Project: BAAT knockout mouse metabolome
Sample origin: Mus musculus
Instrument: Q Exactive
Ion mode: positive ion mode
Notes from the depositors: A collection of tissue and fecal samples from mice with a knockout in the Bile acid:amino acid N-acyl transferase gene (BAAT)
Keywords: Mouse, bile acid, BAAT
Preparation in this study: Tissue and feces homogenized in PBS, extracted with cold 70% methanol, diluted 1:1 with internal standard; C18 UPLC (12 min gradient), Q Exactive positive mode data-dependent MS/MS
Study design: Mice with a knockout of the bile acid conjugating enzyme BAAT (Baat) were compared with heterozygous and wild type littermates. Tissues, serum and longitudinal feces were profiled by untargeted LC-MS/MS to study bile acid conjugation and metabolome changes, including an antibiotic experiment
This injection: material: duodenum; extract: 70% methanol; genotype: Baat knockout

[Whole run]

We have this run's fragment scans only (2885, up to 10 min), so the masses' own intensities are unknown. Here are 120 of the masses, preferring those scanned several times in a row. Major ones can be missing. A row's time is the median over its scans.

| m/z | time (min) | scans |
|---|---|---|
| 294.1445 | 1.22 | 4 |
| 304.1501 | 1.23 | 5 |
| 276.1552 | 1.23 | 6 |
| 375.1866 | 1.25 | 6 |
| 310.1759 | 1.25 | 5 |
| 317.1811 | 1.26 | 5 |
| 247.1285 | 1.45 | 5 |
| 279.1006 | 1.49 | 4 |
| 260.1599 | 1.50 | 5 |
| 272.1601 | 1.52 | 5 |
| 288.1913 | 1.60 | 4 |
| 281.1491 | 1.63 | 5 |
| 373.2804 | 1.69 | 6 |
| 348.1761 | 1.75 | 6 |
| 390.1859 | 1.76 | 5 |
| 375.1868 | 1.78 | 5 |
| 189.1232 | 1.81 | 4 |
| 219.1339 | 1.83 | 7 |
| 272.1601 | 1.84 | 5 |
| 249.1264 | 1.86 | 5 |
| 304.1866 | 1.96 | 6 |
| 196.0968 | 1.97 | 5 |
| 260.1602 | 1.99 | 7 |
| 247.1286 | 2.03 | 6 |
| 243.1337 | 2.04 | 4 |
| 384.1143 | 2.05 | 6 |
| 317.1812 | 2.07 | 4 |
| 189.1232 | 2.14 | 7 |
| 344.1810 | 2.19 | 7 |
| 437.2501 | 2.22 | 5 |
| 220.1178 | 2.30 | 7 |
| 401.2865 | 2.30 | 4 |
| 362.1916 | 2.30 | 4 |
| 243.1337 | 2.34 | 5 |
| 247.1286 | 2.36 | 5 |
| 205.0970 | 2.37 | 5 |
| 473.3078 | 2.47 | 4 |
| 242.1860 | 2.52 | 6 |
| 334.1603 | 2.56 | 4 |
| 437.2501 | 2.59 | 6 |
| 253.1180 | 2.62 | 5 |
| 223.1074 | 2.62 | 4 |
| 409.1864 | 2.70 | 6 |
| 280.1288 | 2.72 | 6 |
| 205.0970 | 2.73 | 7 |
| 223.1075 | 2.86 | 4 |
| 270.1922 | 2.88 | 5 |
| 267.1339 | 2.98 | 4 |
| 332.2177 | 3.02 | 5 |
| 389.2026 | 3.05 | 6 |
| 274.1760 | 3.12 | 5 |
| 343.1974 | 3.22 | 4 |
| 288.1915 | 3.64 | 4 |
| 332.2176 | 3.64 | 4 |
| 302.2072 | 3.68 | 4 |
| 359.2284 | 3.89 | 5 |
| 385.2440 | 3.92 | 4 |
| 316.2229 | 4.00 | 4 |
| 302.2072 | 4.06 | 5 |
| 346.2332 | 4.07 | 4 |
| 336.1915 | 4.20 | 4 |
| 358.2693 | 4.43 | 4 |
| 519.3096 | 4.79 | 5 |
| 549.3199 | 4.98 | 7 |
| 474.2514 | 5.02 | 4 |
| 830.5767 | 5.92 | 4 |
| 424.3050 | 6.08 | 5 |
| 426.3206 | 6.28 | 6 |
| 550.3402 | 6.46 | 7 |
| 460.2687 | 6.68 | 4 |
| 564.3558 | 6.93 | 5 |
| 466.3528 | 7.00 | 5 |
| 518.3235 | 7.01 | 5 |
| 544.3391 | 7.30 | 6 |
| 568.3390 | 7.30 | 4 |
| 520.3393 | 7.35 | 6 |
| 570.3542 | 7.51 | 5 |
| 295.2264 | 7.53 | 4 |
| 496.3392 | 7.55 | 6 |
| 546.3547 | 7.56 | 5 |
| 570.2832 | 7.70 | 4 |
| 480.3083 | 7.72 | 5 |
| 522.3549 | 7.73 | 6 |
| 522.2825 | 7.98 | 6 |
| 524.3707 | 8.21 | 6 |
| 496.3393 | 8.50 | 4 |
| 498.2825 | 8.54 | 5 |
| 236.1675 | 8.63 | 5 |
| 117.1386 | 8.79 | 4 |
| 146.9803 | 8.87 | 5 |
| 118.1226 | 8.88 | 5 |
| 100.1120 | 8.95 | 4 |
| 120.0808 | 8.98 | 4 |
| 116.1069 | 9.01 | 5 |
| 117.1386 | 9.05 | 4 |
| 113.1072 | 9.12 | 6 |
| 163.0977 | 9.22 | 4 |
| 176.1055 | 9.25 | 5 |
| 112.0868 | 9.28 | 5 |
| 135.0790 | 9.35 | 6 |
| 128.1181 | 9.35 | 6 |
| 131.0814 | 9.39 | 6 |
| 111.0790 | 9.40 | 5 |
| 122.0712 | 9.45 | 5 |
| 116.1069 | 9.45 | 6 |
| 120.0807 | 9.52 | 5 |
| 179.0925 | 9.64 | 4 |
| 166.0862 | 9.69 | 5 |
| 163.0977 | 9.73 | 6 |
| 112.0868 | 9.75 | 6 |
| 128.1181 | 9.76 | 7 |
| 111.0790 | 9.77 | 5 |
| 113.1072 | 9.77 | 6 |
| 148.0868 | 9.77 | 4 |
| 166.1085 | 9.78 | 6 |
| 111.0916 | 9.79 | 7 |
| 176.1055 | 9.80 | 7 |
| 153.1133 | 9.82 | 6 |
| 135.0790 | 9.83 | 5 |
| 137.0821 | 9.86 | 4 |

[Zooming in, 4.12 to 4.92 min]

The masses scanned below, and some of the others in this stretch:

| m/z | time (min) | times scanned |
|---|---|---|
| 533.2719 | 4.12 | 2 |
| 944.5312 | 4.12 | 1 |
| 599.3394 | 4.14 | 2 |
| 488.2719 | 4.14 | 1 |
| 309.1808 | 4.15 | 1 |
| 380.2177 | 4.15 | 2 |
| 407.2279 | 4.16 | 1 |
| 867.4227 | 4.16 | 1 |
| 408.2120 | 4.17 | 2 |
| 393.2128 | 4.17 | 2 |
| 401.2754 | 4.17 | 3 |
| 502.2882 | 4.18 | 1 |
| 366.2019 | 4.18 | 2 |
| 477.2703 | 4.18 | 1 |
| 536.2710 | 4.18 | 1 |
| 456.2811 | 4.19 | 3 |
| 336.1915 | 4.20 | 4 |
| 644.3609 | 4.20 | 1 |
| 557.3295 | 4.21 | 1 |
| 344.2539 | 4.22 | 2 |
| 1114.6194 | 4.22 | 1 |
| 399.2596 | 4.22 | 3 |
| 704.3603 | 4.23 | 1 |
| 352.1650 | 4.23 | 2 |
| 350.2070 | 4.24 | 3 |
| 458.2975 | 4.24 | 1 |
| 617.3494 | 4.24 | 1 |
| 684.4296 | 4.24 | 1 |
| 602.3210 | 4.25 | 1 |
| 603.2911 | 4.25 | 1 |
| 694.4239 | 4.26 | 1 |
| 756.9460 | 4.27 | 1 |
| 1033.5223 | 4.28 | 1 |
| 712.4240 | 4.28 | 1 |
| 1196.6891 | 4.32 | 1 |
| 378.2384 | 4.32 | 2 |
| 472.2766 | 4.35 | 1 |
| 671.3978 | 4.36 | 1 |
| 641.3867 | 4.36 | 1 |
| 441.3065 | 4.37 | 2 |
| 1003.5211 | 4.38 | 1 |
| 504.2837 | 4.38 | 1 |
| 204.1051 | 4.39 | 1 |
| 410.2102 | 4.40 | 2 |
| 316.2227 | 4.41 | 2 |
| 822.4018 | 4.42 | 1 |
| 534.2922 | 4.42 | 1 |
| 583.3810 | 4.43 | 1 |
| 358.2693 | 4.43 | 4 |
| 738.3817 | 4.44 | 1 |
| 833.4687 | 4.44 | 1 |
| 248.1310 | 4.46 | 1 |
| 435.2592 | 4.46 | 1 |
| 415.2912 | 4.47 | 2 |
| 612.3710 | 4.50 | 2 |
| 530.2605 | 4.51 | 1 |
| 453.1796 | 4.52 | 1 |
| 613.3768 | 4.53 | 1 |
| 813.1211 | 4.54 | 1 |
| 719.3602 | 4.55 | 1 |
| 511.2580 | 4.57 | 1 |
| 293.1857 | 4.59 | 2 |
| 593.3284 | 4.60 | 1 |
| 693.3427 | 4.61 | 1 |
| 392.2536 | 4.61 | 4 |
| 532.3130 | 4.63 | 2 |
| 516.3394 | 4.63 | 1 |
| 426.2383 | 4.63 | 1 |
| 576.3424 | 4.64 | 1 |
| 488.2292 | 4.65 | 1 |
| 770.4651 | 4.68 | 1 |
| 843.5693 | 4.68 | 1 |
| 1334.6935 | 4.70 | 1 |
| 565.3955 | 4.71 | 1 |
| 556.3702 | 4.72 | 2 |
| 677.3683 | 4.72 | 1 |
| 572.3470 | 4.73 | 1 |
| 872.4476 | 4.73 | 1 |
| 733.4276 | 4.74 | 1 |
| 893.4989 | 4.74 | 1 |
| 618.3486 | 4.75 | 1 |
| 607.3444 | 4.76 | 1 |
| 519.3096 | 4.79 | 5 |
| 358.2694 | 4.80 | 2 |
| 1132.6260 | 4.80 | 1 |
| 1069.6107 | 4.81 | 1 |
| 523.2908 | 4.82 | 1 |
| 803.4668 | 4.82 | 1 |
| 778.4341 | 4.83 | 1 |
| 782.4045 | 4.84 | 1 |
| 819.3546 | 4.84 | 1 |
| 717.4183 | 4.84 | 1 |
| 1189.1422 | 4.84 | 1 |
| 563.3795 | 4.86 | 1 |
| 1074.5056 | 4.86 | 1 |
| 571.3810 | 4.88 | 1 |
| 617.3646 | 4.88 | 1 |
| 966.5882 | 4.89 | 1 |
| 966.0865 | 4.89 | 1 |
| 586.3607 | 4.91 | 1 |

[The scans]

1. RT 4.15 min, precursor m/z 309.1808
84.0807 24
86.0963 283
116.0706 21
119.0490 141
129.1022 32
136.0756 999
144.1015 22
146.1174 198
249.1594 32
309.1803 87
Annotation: Assigned product ions: 136.0756 C8H10NO+, 86.0963 C5H12N+. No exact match. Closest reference: H-Tyr-Leu-OH, CC(C)CC(NC(=O)C(N)Cc1ccc(O)cc1)C(=O)O ([M+H]+ 295.1652), shifted by +14.0157 (+CH2). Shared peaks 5, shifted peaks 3. So [M+H]+ of C16H24N2O4. Likely change: one more CH2 (methylated form or homolog). Treat the relationship as a lead only.

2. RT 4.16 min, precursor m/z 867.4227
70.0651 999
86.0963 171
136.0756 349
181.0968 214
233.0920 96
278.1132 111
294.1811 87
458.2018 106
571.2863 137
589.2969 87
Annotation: C40H60N8NaO12+; most likely C20H30N4O6 as [2M+Na]+. No structure assigned. This ion alone may not settle the call. Estimated probability 0.72.

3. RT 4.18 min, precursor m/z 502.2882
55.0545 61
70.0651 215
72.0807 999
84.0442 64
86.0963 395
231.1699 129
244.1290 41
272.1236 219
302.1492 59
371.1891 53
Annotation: Peaks explained: 272.1236 C11H18N3O5+, 231.1699 C11H23N2O3+, 86.0963 C5H12N+, 84.0442 C4H6NO+, 72.0807 C4H10N+, 70.0651 C4H8N+. C22H40N5O8+; most likely C22H39N5O8 as [M+H]+. No structure assigned. Estimated probability 0.93.

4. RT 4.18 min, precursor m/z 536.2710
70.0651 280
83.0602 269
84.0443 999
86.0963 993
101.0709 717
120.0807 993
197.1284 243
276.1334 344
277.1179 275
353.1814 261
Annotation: Assigned ions: 120.0807 C8H10N+, 101.0709 C4H9N2O+, 86.0963 C5H12N+, 84.0443 C4H6NO+. C25H38N5O8+; most likely C25H37N5O8 as [M+H]+. No structure assigned. Estimated probability 0.92.
Possible structures for C25H37N5O8 [M+H]+ (probability):
  0.15 CC(C)CC(NC(=O)C(N)CCC(=O)O)C(=O)NC(CCC(N)=O)C(=O)NC(Cc1ccccc1)C(=O)O (in silico)
  0.85 not listed

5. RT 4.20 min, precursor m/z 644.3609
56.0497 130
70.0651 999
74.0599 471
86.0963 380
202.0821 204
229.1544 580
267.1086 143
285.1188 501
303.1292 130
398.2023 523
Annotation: C28H50N7O10+; most likely C28H49N7O10 as [M+H]+. No structure assigned. Estimated probability 0.98.

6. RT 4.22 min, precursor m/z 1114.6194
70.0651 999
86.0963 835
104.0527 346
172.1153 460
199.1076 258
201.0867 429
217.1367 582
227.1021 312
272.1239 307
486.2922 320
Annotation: Ion formula probably C52H84N13O14+. This ion alone may not settle the call. Estimated probability 0.61.

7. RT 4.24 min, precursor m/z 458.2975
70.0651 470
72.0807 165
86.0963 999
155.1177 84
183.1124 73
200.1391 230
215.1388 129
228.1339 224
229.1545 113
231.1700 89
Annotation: Fragment formulas: 200.1391 C9H18N3O2+, 86.0963 C5H12N+, 70.0651 C4H8N+. C21H40N5O6+; most likely C21H39N5O6 as [M+H]+. No structure assigned. Estimated probability 0.84.

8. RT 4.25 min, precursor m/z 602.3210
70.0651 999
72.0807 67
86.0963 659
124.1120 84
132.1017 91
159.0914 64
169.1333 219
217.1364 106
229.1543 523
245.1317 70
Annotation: Tentative formulas, best first: C27H48N5O8S+ 0.57; C35H44N3O6+ 0.19. The first would be C27H47N5O8S as [M+H]+. If C27H48N5O8S+: peaks explained: 229.1543 C11H21N2O3+, 86.0963 C5H12N+, 70.0651 C4H8N+. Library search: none.

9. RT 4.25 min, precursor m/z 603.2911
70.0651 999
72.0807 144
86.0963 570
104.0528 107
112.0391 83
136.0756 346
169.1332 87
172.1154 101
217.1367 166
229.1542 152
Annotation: Low-mass fragments fit 169.1332 C9H17N2O+, 136.0756 C8H10NO+, 86.0963 C5H12N+, 72.0807 C4H10N+, 70.0651 C4H8N+. No formula scored well. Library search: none.

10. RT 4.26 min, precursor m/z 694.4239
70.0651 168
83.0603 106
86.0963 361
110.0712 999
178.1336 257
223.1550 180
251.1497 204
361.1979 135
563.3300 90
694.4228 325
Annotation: Fragments: 110.0712 C5H8N3+, 86.0963 C5H12N+. C32H56N9O8+; most likely C32H55N9O8 as [M+H]+. No structure assigned. Estimated probability 0.90.

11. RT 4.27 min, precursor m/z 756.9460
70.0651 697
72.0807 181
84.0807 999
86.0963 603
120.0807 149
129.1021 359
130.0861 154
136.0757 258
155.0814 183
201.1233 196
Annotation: Low-mass fragments fit 136.0757 C8H10NO+, 129.1021 C6H13N2O+, 86.0963 C5H12N+, 84.0807 C5H10N+, 70.0651 C4H8N+. No formula scored well. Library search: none.

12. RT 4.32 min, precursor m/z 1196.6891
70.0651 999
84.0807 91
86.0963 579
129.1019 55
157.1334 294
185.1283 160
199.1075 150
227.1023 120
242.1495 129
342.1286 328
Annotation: Low-mass fragments fit 157.1334 C8H17N2O+, 129.1019 C6H13N2O+, 86.0963 C5H12N+, 84.0807 C5H10N+, 70.0651 C4H8N+. No formula scored well. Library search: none.

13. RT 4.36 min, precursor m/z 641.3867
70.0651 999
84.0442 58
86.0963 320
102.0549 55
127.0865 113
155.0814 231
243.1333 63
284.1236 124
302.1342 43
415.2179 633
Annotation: Peaks explained: 415.2179 C18H31N4O7+, 155.0814 C7H11N2O2+, 86.0963 C5H12N+, 70.0651 C4H8N+. C30H53N6O9+; most likely C30H52N6O9 as [M+H]+. No structure assigned. Estimated probability 0.93.

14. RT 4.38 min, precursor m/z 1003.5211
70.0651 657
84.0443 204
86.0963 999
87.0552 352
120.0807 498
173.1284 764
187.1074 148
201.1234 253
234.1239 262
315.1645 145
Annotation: Low-mass fragments fit 173.1284 C8H17N2O2+, 120.0807 C8H10N+, 87.0552 C3H7N2O+, 86.0963 C5H12N+, 70.0651 C4H8N+. No formula scored well. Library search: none.

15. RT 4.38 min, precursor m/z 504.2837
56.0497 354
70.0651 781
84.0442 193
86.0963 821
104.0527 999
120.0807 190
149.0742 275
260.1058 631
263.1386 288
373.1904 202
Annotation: C22H42N5O6S+; most likely C22H41N5O6S as [M+H]+. No structure assigned. Estimated probability 0.97.

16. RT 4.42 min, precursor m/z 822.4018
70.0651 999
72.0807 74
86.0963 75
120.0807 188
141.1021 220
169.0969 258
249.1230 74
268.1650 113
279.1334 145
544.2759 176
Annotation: Assigned ions: 169.0969 C8H13N2O2+, 70.0651 C4H8N+. C41H56N7O11+; most likely C41H55N7O11 as [M+H]+. No structure assigned. Estimated probability 0.95.

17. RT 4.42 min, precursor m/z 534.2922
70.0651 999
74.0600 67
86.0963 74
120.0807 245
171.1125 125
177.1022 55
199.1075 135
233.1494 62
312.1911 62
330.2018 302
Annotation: Fragments: 330.2018 C15H28N3O5+, 199.1075 C9H15N2O3+, 120.0807 C8H10N+, 70.0651 C4H8N+. C26H40N5O7+; most likely C26H39N5O7 as [M+H]+. No structure assigned. Estimated probability 0.93.

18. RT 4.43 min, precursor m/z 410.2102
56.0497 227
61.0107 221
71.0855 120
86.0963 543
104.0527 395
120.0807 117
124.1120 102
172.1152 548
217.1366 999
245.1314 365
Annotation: Assigned ions: 217.1366 C10H21N2OS+, 172.1152 C9H18NS+, 104.0527 C4H10NS+, 86.0963 C5H12N+, 61.0107 C2H5S+, 56.0497 C3H6N+. C20H32N3O4S+; most likely C20H31N3O4S as [M+H]+. No structure assigned. Estimated probability 0.99.
Possible structures for C20H31N3O4S [M+H]+ (probability):
  0.45 Met-Ile-Phe, CCC(C)C(NC(=O)C(N)CCSC)C(=O)NC(Cc1ccccc1)C(=O)O
  0.20 Met-Leu-Phe acetate salt, CSCCC(N)C(=O)NC(CC(C)C)C(=O)NC(Cc1ccccc1)C(=O)O
  0.35 not listed

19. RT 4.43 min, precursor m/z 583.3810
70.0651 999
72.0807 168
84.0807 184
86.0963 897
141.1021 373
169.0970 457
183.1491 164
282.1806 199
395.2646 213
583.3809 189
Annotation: Fragments: 395.2646 C20H35N4O4+, 282.1806 C14H24N3O3+, 169.0970 C8H13N2O2+, 141.1021 C7H13N2O+, 86.0963 C5H12N+, 70.0651 C4H8N+. C28H51N6O7+; most likely C28H50N6O7 as [M+H]+. No structure assigned. Estimated probability 0.99.

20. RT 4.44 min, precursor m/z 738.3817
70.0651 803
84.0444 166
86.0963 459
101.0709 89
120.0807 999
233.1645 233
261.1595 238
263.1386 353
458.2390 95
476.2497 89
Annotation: Assigned ions: 120.0807 C8H10N+, 86.0963 C5H12N+, 70.0651 C4H8N+. C37H52N7O9+; most likely C37H51N7O9 as [M+H]+. No structure assigned. Estimated probability 0.98.
Possible structures for C37H51N7O9 [M+H]+ (probability):
  0.11 CC(C)CC(NC(=O)C(N)Cc1ccccc1)C(=O)NC(CO)C(=O)NC(CCC(N)=O)C(=O)N1CCCC1C(=O)NC(Cc1ccccc1)C(=O)O (in silico)
  0.89 not listed

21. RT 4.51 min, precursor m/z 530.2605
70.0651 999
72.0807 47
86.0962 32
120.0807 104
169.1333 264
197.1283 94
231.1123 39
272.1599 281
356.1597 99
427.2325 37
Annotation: Fragment formulas: 272.1599 C12H22N3O4+, 169.1333 C9H17N2O+, 120.0807 C8H10N+, 70.0651 C4H8N+. C26H36N5O7+; most likely C26H35N5O7 as [M+H]+. No structure assigned. Estimated probability 0.95. Likely class: Polypeptides.
Possible structures for C26H35N5O7 [M+H]+ (probability):
  0.22 CC(C)C(NC(=O)C1CCCN1C(=O)C(Cc1ccccc1)NC(=O)C1CCC(=O)N1)C(=O)NCC(=O)O (in silico)
  0.78 not listed

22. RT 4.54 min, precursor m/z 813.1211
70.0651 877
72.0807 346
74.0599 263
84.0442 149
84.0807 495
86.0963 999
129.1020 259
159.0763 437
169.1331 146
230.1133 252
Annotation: Low-mass fragments fit 159.0763 C6H11N2O3+, 86.0963 C5H12N+, 84.0807 C5H10N+, 72.0807 C4H10N+, 70.0651 C4H8N+. No formula scored well. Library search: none.

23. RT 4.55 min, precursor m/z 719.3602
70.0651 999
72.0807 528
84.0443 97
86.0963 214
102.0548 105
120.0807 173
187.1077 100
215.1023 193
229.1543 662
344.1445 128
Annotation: Peaks explained: 229.1543 C11H21N2O3+, 86.0963 C5H12N+, 72.0807 C4H10N+, 70.0651 C4H8N+. C34H51N6O11+; most likely C34H50N6O11 as [M+H]+. No structure assigned. Estimated probability 0.96.
Possible structures for C34H50N6O11 [M+H]+ (probability):
  0.20 CCC(C)C(NC(=O)C1CCCN1C(=O)C(Cc1ccccc1)NC(=O)C(CCC(=O)O)NC(=O)C(CC(=O)O)NC(=O)C(N)C(C)C)C(=O)O (in silico)
  0.80 not listed

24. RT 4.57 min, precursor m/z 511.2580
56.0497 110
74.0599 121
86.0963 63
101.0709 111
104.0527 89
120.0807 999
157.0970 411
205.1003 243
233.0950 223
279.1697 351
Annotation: Fragments: 279.1697 C15H23N2O3+, 157.0970 C7H13N2O2+, 120.0807 C8H10N+, 74.0599 C3H8NO+. C24H39N4O6S+; most likely C24H38N4O6S as [M+H]+. No structure assigned. Estimated probability 1.00.

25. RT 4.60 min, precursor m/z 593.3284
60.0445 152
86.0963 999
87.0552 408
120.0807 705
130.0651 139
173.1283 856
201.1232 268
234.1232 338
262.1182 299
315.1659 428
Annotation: Low-mass fragments fit 173.1283 C8H17N2O2+, 120.0807 C8H10N+, 87.0552 C3H7N2O+, 86.0963 C5H12N+, 60.0445 C2H6NO+. Tentative formulas, best first: C28H45N6O8+ 0.42. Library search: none.

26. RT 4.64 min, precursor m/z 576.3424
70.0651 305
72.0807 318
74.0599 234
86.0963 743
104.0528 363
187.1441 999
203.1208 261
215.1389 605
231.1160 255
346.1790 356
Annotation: Assigned ions: 187.1441 C9H19N2O2+, 86.0963 C5H12N+. C26H50N5O7S+; most likely C26H49N5O7S as [M+H]+. No structure assigned. Estimated probability 0.98. Likely class: Carboxylic acids and derivatives.

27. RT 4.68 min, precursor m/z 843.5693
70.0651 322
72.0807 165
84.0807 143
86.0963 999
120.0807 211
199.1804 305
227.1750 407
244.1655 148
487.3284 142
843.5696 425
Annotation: Fragments: 227.1750 C12H23N2O2+, 199.1804 C11H23N2O+, 86.0963 C5H12N+, 70.0651 C4H8N+. C44H75N8O8+; most likely C44H74N8O8 as [M+H]+. No structure assigned. Estimated probability 0.91.

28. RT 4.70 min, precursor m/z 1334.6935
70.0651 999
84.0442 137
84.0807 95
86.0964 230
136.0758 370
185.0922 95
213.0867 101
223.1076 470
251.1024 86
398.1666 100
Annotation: Low-mass fragments fit 136.0758 C8H10NO+, 86.0964 C5H12N+, 84.0807 C5H10N+, 84.0442 C4H6NO+, 70.0651 C4H8N+. No formula scored well. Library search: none.

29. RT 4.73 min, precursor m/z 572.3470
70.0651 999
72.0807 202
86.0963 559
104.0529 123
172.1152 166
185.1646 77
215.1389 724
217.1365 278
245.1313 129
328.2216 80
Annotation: Peaks explained: 217.1365 C10H21N2OS+, 215.1389 C10H19N2O3+, 86.0963 C5H12N+, 70.0651 C4H8N+. C27H50N5O6S+; most likely C27H49N5O6S as [M+H]+. No structure assigned. Estimated probability 0.99. Likely class: Polypeptides.

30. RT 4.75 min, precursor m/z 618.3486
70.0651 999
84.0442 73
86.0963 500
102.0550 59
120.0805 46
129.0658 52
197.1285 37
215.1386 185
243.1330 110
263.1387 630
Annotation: Peaks explained: 263.1387 C14H19N2O3+, 243.1330 C11H19N2O4+, 215.1386 C10H19N2O3+, 86.0963 C5H12N+, 84.0442 C4H6NO+, 70.0651 C4H8N+. The ion is C31H48N5O8+. Estimated probability 0.97.

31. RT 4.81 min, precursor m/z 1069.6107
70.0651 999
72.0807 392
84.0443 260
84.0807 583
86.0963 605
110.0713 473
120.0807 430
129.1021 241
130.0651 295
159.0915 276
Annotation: Low-mass fragments fit 120.0807 C8H10N+, 110.0713 C5H8N3+, 86.0963 C5H12N+, 84.0807 C5H10N+, 70.0651 C4H8N+. No formula scored well. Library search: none.

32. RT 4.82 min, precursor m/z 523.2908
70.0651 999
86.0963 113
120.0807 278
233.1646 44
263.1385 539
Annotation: Assigned ions: 263.1385 C14H19N2O3+, 120.0807 C8H10N+, 70.0651 C4H8N+. The ion is C29H39N4O5+. Estimated probability 0.99.

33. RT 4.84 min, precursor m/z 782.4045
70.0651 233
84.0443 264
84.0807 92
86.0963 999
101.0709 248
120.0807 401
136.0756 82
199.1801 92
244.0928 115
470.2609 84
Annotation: Ion formula probably C37H57N7NaO10+. This ion alone may not settle the call. Estimated probability 0.64.

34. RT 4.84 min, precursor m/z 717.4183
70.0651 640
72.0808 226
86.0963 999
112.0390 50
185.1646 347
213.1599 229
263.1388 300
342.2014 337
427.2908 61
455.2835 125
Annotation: Fragment formulas: 185.1646 C10H21N2O+, 86.0963 C5H12N+, 70.0651 C4H8N+. C36H57N6O9+; most likely C36H56N6O9 as [M+H]+. No structure assigned. Estimated probability 0.95.
Possible structures for C36H56N6O9 [M+H]+ (probability):
  0.10 CCC(C)C(N)C(=O)NC(C(=O)NC(CCC(=O)O)C(=O)NC(C(=O)N1CCCC1C(=O)NC(Cc1ccccc1)C(=O)O)C(C)CC)C(C)C (in silico)
  0.90 not listed

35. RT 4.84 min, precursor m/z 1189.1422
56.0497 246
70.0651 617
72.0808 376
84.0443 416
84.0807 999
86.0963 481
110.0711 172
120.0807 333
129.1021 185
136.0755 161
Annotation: Low-mass fragments fit 86.0963 C5H12N+, 84.0807 C5H10N+, 84.0443 C4H6NO+, 72.0808 C4H10N+, 70.0651 C4H8N+. No formula scored well. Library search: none.

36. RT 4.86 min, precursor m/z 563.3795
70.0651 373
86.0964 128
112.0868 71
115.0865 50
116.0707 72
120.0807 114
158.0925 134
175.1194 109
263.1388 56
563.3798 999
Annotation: Fragments: 175.1194 C6H15N4O2+, 158.0925 C6H12N3O2+, 120.0807 C8H10N+, 116.0707 C5H10NO2+, 86.0964 C5H12N+, 70.0651 C4H8N+. Ion formula probably C30H51N4O6+. Estimated probability 0.69.

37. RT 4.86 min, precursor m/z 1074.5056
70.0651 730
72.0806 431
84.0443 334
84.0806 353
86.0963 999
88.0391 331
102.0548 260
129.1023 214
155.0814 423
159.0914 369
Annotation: Low-mass fragments fit 159.0914 C10H11N2+, 155.0814 C7H11N2O2+, 86.0963 C5H12N+, 72.0806 C4H10N+, 70.0651 C4H8N+. No formula scored well. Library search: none.

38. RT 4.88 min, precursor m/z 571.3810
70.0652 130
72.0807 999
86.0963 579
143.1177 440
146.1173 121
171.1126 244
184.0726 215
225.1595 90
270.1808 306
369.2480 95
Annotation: Assigned product ions: 86.0963 C5H12N+, 72.0807 C4H10N+. C27H51N6O7+; most likely C27H50N6O7 as [M+H]+. No structure assigned. Estimated probability 0.99. Likely class: Polypeptides.

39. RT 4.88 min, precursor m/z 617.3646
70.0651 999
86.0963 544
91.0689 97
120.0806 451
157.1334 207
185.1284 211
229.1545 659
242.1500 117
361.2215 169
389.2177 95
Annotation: Peaks explained: 229.1545 C11H21N2O3+, 185.1284 C9H17N2O2+, 157.1334 C8H17N2O+, 120.0806 C8H10N+, 86.0963 C5H12N+, 70.0651 C4H8N+. C31H49N6O7+; most likely C31H48N6O7 as [M+H]+. No structure assigned. Estimated probability 0.99. Likely class: Polypeptides.

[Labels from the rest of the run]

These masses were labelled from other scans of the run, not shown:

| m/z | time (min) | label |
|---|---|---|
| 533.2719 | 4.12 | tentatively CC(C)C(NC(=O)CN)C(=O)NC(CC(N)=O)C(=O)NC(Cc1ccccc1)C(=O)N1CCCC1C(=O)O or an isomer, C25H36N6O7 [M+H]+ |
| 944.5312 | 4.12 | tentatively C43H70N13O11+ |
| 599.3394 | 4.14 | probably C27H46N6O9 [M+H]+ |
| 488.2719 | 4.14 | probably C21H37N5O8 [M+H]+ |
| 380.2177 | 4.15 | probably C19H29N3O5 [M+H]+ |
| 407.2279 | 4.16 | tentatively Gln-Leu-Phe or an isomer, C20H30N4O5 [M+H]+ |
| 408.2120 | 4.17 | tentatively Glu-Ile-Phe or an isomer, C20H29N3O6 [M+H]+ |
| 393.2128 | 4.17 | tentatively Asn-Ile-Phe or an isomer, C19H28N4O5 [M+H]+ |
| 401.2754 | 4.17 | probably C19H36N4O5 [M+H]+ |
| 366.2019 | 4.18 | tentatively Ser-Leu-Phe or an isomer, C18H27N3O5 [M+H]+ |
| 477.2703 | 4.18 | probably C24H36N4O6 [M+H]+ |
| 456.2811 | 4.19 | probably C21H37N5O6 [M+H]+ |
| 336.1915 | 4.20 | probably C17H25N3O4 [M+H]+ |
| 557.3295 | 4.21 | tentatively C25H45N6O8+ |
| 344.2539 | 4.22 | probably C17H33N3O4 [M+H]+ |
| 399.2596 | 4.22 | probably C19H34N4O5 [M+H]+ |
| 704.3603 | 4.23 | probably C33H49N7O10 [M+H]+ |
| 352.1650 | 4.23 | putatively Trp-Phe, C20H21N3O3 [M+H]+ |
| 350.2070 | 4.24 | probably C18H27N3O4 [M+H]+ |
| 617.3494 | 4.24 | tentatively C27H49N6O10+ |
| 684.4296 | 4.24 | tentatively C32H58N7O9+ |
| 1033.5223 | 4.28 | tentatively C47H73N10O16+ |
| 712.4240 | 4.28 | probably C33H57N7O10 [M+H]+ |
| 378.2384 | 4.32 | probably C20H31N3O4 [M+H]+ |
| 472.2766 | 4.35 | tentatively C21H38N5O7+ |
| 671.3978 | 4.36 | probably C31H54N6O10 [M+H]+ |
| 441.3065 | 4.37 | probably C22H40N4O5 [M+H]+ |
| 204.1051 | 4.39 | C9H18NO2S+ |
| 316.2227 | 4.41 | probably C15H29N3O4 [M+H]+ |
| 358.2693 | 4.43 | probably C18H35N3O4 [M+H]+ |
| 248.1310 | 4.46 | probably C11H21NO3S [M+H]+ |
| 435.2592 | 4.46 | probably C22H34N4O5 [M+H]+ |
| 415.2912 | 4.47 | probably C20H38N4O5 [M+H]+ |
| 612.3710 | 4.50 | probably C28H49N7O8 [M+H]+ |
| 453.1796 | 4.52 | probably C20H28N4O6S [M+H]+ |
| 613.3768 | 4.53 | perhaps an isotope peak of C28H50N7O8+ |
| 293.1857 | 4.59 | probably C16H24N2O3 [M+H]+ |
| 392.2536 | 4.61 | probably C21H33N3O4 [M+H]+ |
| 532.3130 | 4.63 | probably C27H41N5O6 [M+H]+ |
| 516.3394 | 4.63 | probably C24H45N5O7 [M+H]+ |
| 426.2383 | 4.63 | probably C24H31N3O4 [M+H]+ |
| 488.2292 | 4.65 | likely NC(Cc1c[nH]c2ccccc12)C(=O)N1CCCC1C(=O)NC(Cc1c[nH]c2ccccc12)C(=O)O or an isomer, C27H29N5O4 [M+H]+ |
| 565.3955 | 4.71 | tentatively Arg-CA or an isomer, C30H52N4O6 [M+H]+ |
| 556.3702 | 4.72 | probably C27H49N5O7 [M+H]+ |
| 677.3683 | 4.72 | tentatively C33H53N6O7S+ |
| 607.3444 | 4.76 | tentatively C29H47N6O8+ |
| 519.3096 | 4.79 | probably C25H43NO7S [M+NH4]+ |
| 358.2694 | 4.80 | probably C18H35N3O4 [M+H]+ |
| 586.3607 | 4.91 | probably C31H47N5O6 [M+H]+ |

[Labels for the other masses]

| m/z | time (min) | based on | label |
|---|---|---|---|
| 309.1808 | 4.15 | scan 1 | probably C16H24N2O4 [M+H]+ |
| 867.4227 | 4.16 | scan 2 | probably C20H30N4O6 [2M+Na]+ |
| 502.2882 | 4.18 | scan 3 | probably C22H39N5O8 [M+H]+ |
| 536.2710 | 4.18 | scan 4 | probably C25H37N5O8 [M+H]+ |
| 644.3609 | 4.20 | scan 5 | probably C28H49N7O10 [M+H]+ |
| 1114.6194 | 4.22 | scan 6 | tentatively C52H84N13O14+ |
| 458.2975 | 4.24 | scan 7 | probably C21H39N5O6 [M+H]+ |
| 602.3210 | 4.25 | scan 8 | no label |
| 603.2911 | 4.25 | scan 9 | no label |
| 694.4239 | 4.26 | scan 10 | probably C32H55N9O8 [M+H]+ |
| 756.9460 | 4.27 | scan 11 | no label |
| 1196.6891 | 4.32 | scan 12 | no label |
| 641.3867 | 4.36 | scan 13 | probably C30H52N6O9 [M+H]+ |
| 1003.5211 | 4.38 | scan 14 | no label |
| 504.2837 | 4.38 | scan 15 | probably C22H41N5O6S [M+H]+ |
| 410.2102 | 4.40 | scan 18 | probably C20H31N3O4S [M+H]+ |
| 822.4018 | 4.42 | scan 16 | probably C41H55N7O11 [M+H]+ |
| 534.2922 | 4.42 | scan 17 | probably C26H39N5O7 [M+H]+ |
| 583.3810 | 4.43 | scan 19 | probably C28H50N6O7 [M+H]+ |
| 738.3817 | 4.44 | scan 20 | probably C37H51N7O9 [M+H]+ |
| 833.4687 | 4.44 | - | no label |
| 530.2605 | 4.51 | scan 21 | probably C26H35N5O7 [M+H]+ |
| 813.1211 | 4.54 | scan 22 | no label |
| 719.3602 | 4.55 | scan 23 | probably C34H50N6O11 [M+H]+ |
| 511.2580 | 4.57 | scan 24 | probably C24H38N4O6S [M+H]+ |
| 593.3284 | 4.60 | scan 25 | no label |
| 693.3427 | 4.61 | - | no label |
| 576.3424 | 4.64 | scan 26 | probably C26H49N5O7S [M+H]+ |
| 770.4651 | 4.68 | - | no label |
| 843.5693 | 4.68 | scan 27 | probably C44H74N8O8 [M+H]+ |
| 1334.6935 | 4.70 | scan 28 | no label |
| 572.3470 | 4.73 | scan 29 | probably C27H49N5O6S [M+H]+ |
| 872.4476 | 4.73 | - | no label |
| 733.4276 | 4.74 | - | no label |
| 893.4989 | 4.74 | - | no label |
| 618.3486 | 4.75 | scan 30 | C31H48N5O8+ |
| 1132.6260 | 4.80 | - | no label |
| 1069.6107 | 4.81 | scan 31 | no label |
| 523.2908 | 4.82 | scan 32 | C29H39N4O5+ |
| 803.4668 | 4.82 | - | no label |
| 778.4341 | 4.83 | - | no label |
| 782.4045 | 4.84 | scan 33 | tentatively C37H57N7NaO10+ |
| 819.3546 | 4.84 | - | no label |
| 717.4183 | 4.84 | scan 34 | probably C36H56N6O9 [M+H]+ |
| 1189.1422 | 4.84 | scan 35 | no label |
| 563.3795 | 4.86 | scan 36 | tentatively C30H51N4O6+ |
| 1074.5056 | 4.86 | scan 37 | no label |
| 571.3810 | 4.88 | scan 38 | probably C27H50N6O7 [M+H]+ |
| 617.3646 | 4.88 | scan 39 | probably C31H48N6O7 [M+H]+ |
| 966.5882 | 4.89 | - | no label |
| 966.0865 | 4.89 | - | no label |